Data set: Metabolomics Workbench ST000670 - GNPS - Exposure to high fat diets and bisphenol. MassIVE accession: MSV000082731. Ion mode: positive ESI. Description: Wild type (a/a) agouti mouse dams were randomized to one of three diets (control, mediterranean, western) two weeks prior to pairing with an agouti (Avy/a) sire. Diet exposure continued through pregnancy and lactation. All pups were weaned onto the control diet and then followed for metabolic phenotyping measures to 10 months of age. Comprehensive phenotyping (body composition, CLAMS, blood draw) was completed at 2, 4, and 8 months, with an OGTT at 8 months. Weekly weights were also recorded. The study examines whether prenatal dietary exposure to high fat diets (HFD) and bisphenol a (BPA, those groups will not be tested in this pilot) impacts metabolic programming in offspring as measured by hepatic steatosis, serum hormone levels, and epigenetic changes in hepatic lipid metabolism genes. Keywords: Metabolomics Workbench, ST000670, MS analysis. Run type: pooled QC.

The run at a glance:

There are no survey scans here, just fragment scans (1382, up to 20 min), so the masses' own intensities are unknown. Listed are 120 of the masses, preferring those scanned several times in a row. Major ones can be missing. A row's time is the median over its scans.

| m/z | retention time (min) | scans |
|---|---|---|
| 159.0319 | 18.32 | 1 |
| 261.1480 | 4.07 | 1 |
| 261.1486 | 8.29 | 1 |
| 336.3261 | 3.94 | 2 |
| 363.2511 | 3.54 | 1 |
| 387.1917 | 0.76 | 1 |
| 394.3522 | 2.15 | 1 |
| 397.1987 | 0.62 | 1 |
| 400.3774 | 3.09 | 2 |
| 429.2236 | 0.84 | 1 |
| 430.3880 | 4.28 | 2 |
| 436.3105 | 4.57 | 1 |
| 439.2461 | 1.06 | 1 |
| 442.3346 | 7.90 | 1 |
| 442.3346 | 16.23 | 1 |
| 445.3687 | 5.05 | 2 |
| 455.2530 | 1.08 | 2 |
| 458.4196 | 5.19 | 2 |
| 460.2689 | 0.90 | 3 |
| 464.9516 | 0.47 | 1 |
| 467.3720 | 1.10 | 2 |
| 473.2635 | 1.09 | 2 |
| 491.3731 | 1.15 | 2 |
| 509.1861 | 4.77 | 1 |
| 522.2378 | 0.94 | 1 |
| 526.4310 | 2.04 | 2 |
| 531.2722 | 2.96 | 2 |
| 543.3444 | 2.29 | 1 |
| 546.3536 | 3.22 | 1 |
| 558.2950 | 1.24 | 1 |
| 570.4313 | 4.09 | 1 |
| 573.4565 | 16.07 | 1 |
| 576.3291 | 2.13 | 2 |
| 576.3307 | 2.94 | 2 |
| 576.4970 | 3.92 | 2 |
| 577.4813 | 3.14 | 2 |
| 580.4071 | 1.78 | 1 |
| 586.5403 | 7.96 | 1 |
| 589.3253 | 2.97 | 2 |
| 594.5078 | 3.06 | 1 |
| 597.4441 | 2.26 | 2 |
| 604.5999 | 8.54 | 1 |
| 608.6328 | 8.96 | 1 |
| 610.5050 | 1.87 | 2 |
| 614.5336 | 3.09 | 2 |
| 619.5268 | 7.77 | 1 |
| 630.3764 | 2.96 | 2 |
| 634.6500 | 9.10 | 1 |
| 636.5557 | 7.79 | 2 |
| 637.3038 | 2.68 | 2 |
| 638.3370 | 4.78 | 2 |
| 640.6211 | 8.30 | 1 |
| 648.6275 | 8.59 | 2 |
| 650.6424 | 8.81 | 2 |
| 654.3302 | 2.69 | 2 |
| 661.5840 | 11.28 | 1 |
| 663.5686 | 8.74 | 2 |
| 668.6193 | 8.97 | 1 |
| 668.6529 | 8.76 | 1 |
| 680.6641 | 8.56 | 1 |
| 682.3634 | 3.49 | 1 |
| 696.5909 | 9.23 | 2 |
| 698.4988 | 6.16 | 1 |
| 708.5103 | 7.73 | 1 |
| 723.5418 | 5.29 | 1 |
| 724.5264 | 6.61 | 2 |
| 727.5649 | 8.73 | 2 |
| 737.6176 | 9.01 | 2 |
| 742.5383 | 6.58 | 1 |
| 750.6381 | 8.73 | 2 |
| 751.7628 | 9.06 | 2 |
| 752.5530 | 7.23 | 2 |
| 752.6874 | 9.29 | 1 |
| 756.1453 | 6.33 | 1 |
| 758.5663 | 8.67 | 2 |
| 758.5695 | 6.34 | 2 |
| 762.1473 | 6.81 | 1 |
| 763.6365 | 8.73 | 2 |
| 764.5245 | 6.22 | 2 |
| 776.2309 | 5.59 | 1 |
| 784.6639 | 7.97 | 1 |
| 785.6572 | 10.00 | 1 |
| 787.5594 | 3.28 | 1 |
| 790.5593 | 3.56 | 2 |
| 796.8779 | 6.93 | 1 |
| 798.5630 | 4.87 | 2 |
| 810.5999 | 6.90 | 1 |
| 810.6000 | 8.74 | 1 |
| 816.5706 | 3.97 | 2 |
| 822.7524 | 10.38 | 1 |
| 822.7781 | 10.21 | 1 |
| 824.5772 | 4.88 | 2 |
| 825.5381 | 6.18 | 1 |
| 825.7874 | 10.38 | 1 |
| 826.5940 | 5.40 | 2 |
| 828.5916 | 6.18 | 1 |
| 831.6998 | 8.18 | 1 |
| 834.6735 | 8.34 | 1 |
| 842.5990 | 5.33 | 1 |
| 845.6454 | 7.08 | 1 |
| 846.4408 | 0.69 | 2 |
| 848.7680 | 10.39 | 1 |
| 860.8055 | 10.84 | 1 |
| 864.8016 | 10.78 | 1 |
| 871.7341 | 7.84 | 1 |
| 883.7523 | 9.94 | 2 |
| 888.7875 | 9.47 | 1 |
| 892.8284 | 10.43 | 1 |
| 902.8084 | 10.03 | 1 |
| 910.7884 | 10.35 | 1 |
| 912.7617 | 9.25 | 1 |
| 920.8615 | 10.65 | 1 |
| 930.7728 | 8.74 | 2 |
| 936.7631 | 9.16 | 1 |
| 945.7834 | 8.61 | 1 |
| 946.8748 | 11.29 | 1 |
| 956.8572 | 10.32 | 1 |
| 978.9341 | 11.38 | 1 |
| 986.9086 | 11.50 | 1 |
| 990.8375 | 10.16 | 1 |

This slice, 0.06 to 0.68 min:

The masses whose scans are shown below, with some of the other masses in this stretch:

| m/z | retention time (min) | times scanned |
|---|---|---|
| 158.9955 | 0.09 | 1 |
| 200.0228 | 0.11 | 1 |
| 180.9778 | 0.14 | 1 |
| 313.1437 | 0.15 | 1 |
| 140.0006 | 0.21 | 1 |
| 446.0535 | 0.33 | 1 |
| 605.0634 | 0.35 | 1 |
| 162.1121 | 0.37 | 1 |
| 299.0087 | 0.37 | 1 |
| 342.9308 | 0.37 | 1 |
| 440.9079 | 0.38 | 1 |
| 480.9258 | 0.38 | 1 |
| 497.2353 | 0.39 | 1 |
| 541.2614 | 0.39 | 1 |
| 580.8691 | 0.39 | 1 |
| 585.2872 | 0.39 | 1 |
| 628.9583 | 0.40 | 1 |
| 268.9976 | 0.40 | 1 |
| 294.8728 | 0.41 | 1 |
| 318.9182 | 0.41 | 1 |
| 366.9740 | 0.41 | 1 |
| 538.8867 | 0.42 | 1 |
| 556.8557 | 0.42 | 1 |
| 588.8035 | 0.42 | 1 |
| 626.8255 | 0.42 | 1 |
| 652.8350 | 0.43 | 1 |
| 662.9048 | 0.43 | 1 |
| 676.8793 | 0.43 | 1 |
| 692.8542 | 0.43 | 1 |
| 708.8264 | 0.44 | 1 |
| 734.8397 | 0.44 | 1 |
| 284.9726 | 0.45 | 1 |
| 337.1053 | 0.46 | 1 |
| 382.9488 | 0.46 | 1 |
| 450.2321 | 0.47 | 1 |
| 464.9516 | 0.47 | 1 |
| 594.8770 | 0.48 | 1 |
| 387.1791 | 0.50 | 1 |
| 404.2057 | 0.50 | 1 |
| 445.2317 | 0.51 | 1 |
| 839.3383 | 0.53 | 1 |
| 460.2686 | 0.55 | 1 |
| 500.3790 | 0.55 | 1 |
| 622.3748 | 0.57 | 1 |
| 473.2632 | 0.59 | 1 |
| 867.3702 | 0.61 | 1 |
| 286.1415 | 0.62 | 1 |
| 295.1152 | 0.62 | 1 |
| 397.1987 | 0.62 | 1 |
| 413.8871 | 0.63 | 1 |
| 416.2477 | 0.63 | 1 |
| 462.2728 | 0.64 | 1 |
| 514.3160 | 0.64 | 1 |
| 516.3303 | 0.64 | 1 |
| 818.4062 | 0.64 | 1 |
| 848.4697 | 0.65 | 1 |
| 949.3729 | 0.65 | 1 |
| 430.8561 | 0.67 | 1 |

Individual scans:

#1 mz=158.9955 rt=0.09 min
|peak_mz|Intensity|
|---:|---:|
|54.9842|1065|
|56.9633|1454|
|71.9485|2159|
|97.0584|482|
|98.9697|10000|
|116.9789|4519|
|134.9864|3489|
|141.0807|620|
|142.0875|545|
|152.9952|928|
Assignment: Reads as inorganic or metal-containing ion. (p = 0.80)

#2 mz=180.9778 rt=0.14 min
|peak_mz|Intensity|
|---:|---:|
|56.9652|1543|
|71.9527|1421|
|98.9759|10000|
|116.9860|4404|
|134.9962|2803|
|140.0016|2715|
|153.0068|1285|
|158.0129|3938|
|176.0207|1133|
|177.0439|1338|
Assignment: Probably not a sample metabolite as such: calcium adduct ion, CaC4H6O4Na+. (p = 0.73)

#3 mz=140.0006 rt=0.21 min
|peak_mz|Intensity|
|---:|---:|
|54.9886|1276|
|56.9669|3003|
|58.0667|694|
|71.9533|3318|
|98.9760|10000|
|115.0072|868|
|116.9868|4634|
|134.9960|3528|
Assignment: Reads as inorganic or metal-containing ion. (p = 0.80)

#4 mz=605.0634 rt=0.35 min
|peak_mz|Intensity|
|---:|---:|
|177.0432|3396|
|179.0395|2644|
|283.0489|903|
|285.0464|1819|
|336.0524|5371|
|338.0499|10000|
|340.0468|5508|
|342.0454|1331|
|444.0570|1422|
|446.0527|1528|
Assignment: Reads as inorganic or metal-containing ion. This scan alone may not settle the call. (p = 0.77)

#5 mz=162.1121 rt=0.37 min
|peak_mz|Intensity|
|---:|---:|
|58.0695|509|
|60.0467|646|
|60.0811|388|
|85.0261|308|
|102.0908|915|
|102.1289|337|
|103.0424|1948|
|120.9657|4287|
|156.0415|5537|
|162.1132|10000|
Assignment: Ion formula probably C7H16NO3+. This scan alone may not settle the call.

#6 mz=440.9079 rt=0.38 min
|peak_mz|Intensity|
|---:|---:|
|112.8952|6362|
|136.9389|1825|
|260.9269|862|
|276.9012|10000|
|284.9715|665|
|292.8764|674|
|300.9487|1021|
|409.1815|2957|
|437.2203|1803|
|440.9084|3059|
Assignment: Reads as inorganic or metal-containing ion. (p = 0.80)

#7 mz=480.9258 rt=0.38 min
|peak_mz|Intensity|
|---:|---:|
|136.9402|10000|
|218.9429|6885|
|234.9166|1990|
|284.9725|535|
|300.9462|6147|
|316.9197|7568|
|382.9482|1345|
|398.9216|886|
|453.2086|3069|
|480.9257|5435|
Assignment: Reads as inorganic or metal-containing ion. (p = 0.80)

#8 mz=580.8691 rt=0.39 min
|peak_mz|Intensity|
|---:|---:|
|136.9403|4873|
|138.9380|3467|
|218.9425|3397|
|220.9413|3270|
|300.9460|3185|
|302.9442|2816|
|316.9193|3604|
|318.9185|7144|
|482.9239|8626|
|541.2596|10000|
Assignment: Reads as inorganic or metal-containing ion. (p = 0.80)

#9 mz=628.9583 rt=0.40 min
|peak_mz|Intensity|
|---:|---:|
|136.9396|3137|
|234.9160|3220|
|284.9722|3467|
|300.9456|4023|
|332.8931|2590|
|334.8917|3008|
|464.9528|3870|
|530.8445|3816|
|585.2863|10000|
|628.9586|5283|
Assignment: Reads as inorganic or metal-containing ion. (p = 0.80)

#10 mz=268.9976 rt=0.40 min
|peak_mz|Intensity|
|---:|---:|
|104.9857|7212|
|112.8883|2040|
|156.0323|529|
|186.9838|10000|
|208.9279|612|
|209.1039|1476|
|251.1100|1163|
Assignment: Probably not a sample metabolite as such: salt cluster ion, C6H9O6Na4+. This scan alone may not settle the call. (p = 0.95)

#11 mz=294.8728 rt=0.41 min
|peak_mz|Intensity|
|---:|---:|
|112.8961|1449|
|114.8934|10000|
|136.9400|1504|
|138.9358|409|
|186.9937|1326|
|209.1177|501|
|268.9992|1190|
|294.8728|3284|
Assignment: Reads as inorganic or metal-containing ion. (p = 0.80)

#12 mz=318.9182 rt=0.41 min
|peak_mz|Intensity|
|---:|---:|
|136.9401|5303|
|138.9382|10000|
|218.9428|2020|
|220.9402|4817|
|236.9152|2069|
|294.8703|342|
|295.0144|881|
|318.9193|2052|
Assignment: Reads as inorganic or metal-containing ion. (p = 0.80)

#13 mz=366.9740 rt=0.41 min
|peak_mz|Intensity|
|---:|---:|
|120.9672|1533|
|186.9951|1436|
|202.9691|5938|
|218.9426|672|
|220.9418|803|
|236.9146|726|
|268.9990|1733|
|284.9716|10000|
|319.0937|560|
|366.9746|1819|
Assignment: Reads as inorganic or metal-containing ion. (p = 0.80)

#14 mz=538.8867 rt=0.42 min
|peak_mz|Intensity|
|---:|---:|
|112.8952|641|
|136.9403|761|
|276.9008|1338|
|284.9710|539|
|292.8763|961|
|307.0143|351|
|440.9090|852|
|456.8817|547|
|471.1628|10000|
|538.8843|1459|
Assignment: Reads as inorganic or metal-containing ion. (p = 0.65)

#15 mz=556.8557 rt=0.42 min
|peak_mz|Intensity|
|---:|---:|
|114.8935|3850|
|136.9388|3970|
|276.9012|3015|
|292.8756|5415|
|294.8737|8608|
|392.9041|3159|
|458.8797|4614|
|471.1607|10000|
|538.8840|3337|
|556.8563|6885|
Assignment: Reads as inorganic or metal-containing ion. (p = 0.80)

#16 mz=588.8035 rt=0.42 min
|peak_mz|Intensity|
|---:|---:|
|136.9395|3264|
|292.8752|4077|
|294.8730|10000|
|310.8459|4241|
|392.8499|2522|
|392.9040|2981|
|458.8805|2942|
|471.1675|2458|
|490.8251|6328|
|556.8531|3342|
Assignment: Reads as inorganic or metal-containing ion. (p = 0.80)

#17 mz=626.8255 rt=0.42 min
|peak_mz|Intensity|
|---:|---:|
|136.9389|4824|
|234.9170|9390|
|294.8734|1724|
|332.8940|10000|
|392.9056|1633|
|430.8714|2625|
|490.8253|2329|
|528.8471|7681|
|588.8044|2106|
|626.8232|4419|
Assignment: Reads as inorganic or metal-containing ion. (p = 0.80)

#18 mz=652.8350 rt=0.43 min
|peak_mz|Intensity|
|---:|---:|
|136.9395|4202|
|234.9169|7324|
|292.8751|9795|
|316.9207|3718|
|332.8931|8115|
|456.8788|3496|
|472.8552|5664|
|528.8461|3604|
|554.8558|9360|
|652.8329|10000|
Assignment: Reads as inorganic or metal-containing ion. (p = 0.80)

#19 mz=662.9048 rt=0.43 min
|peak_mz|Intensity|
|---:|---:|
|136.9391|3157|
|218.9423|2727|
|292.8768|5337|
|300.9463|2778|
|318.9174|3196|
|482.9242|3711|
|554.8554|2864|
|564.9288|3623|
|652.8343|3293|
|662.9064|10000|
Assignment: Reads as inorganic or metal-containing ion. (p = 0.80)

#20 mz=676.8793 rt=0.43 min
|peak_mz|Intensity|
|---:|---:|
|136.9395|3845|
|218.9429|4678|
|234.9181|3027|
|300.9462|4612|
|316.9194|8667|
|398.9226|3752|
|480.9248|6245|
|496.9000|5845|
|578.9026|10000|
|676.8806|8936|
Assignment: Reads as inorganic or metal-containing ion. (p = 0.80)

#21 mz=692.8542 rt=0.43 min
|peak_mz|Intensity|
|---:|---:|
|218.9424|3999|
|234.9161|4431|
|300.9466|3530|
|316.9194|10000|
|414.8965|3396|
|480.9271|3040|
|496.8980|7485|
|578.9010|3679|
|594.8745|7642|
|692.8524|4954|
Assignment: Reads as inorganic or metal-containing ion. (p = 0.80)

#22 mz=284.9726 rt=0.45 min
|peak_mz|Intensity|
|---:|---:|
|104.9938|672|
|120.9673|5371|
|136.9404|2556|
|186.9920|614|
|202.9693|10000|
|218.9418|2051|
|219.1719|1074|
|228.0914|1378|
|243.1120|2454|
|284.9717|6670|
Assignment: Probably not a sample metabolite as such: salt cluster ion, C6H9O6Na3K+. (p = 0.97)

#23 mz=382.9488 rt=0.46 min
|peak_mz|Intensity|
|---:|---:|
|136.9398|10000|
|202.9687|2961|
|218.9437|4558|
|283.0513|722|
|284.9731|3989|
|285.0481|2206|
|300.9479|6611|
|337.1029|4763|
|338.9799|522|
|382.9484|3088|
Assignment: Reads as inorganic or metal-containing ion. (p = 0.80)

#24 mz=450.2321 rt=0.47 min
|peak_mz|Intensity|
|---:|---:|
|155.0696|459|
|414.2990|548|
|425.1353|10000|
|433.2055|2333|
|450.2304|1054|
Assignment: The ion is C20H36NO10+. This scan alone may not settle the call. Much of the strong signal is not assigned to this ion.

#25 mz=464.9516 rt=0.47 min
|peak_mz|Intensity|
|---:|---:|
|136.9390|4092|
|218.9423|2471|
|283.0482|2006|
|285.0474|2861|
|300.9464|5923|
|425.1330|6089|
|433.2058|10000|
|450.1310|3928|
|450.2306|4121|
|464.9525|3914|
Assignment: Reads as inorganic or metal-containing ion. This scan alone may not settle the call. (p = 0.72)

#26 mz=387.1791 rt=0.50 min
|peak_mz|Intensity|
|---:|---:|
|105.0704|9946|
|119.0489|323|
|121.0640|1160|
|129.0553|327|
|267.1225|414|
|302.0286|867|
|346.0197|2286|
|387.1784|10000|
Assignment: Tentatively Cc1ccc(C2OC3COC(c4ccc(C)cc4)OC3C(C(O)CO)O2)cc1 (C22H26O6, [M+H]+). (p = 0.59).
Candidates for C22H26O6 [M+H]+, with the chance of each:
Cc1ccc(C2OC3COC(c4ccc(C)cc4)OC3C(C(O)CO)O2)cc1: 59%
Cc1ccc(COC2OC3COC(c4ccc(C)cc4)OC3C(O)C2O)cc1: 5%
not listed: 36%
Fragment ions:
105.0704 C8H9+
121.0640 C8H9O+
267.1225 C14H19O5+
387.1784 precursor

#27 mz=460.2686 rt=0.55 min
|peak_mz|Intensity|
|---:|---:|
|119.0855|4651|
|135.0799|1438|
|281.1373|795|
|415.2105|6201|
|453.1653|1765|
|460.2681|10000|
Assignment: Ion formula probably C26H38NO6+. (p = 0.59).
Fragment ions:
119.0855 C9H11+
135.0799 C9H11O+
281.1373 C15H21O5+
415.2105 C24H31O6+ loss of C2H7N
460.2681 precursor

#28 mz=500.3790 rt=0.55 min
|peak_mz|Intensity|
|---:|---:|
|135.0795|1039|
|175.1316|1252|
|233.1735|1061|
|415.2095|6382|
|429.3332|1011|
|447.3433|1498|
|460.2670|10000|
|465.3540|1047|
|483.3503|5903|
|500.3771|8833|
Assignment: Ion formula probably C24H54NO9+. This scan alone may not settle the call.

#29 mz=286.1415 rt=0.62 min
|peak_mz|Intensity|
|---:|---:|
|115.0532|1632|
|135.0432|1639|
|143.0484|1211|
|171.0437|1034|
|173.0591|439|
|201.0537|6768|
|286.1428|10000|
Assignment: [M+H]+ of Piperine (C17H19NO3); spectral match. O=C(C=CC=Cc1ccc2c(c1)OCO2)N1CCCCC1.
Fragment ions:
135.0432 C8H7O2+
143.0484 C10H7O+
171.0437 C11H7O2+
173.0591 C11H9O2+ (piece *C=CC=Cc1ccc2c(c1)OCO2)
201.0537 C12H9O3+ (piece *C(=O)C=CC=Cc1ccc2c(c1)OCO2)
286.1428 precursor

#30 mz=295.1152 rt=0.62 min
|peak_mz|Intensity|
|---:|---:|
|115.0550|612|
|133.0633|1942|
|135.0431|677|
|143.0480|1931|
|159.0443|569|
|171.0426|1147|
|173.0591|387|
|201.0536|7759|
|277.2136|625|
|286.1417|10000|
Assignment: Precursor loses C6H10O5 to 133.0633. By mass alone: 115.0550 C9H7+.

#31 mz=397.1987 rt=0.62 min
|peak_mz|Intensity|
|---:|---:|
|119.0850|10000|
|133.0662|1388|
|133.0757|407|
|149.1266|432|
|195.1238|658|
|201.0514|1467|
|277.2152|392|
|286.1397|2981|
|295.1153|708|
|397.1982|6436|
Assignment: The ion is C24H29O5+. This scan alone may not settle the call. (p = 0.94).
Candidates for C24H30O6 [M+H-H2O]+, with the chance of each:
Dimethyldibenzylidene sorbitol, Cc1ccc(C2OC3COC(c4ccc(C)c(C)c4)OC3C(C(O)CO)O2)cc1C: 17%
Cc1ccc(C)c(C2OC3COC(c4cc(C)ccc4C)OC3C(C(O)CO)O2)c1: 6%
not listed: 77%
Fragment ions:
119.0850 C9H11+
195.1238 C8H19O5+
397.1982 precursor

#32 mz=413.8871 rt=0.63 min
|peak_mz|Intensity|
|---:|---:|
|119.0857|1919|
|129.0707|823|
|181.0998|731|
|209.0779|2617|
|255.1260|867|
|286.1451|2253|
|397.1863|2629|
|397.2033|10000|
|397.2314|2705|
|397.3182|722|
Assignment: By mass alone: 129.0707 C10H9+, 119.0857 C9H11+.

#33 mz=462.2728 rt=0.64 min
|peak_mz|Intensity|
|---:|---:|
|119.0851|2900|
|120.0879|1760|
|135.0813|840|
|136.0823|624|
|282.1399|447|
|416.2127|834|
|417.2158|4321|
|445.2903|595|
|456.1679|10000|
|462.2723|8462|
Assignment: Precursor loses C2H7N to 417.2158. By mass alone: 135.0813 C9H11O+, 119.0851 C9H11+.

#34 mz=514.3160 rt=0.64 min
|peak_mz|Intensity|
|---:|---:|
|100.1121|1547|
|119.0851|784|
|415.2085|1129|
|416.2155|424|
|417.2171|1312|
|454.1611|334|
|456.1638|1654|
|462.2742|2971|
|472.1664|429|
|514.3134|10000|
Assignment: By mass alone: 119.0851 C9H11+, 100.1121 C6H14N+.

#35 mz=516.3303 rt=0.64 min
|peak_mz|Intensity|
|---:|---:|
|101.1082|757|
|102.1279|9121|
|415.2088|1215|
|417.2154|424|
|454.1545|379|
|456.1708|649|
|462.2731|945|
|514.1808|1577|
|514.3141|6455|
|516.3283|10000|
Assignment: By mass alone: 102.1279 C6H16N+, 101.1082 C5H13N2+.

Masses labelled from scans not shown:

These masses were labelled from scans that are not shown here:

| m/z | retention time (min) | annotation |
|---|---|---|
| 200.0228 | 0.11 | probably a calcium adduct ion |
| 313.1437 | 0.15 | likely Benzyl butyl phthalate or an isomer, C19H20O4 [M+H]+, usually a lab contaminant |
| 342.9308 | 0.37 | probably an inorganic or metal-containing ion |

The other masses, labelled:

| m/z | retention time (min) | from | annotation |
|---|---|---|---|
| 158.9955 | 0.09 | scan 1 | probably an inorganic or metal-containing ion |
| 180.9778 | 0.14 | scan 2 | probably a calcium adduct ion |
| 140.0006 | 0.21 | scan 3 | probably an inorganic or metal-containing ion |
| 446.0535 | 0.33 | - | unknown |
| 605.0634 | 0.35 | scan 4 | probably an inorganic or metal-containing ion |
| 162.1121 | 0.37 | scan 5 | tentatively C7H16NO3+ |
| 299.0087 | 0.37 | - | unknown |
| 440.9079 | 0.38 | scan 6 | probably an inorganic or metal-containing ion |
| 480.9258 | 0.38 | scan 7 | probably an inorganic or metal-containing ion |
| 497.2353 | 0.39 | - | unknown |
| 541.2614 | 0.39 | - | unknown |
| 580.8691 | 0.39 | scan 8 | probably an inorganic or metal-containing ion |
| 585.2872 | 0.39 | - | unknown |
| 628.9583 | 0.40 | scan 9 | probably an inorganic or metal-containing ion |
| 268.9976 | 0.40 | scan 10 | probably a salt cluster ion |
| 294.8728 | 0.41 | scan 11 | probably an inorganic or metal-containing ion |
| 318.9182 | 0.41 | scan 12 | probably an inorganic or metal-containing ion |
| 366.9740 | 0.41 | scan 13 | probably an inorganic or metal-containing ion |
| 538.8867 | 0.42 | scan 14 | probably an inorganic or metal-containing ion |
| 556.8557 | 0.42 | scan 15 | probably an inorganic or metal-containing ion |
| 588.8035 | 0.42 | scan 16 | probably an inorganic or metal-containing ion |
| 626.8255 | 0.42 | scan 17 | probably an inorganic or metal-containing ion |
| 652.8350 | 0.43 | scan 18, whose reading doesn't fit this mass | unknown |
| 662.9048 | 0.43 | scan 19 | probably an inorganic or metal-containing ion |
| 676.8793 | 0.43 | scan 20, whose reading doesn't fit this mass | unknown |
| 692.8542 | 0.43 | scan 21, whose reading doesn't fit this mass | unknown |
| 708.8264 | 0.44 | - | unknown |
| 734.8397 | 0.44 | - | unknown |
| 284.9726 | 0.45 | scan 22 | probably a salt cluster ion |
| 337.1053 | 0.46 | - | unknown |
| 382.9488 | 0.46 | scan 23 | probably an inorganic or metal-containing ion |
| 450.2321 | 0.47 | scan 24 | probably C20H36NO10+ (the spectrum may be mixed) |
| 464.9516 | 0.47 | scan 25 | probably an inorganic or metal-containing ion |
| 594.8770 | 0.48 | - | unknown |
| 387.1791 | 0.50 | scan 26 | tentatively Cc1ccc(C2OC3COC(c4ccc(C)cc4)OC3C(C(O)CO)O2)cc1, C22H26O6 [M+H]+ |
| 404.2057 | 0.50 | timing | probably [M+NH4]+ of the molecule that gives 387.1791 (C22H26O6) |
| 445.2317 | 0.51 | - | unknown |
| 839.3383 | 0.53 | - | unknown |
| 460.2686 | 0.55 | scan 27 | tentatively C26H38NO6+ |
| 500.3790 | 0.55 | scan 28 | tentatively C24H54NO9+ |
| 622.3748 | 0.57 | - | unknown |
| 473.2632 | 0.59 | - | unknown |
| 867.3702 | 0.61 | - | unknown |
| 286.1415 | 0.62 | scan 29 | putatively Piperine, C17H19NO3 [M+H]+ |
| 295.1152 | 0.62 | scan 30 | unknown |
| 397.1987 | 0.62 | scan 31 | probably C24H29O5+ |
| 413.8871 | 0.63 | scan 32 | unknown |
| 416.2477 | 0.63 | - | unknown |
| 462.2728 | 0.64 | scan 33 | unknown |
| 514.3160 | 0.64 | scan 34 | unknown |
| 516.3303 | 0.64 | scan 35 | unknown |
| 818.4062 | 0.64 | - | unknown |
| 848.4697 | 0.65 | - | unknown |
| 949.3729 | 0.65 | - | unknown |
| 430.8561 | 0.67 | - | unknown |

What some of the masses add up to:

- At 0.50 min, 2 masses probably come from one molecule, tentatively Cc1ccc(C2OC3COC(c4ccc(C)cc4)OC3C(C(O)CO)O2)cc1 (C22H26O6): 387.1791 [M+H]+ and 404.2057 [M+NH4]+.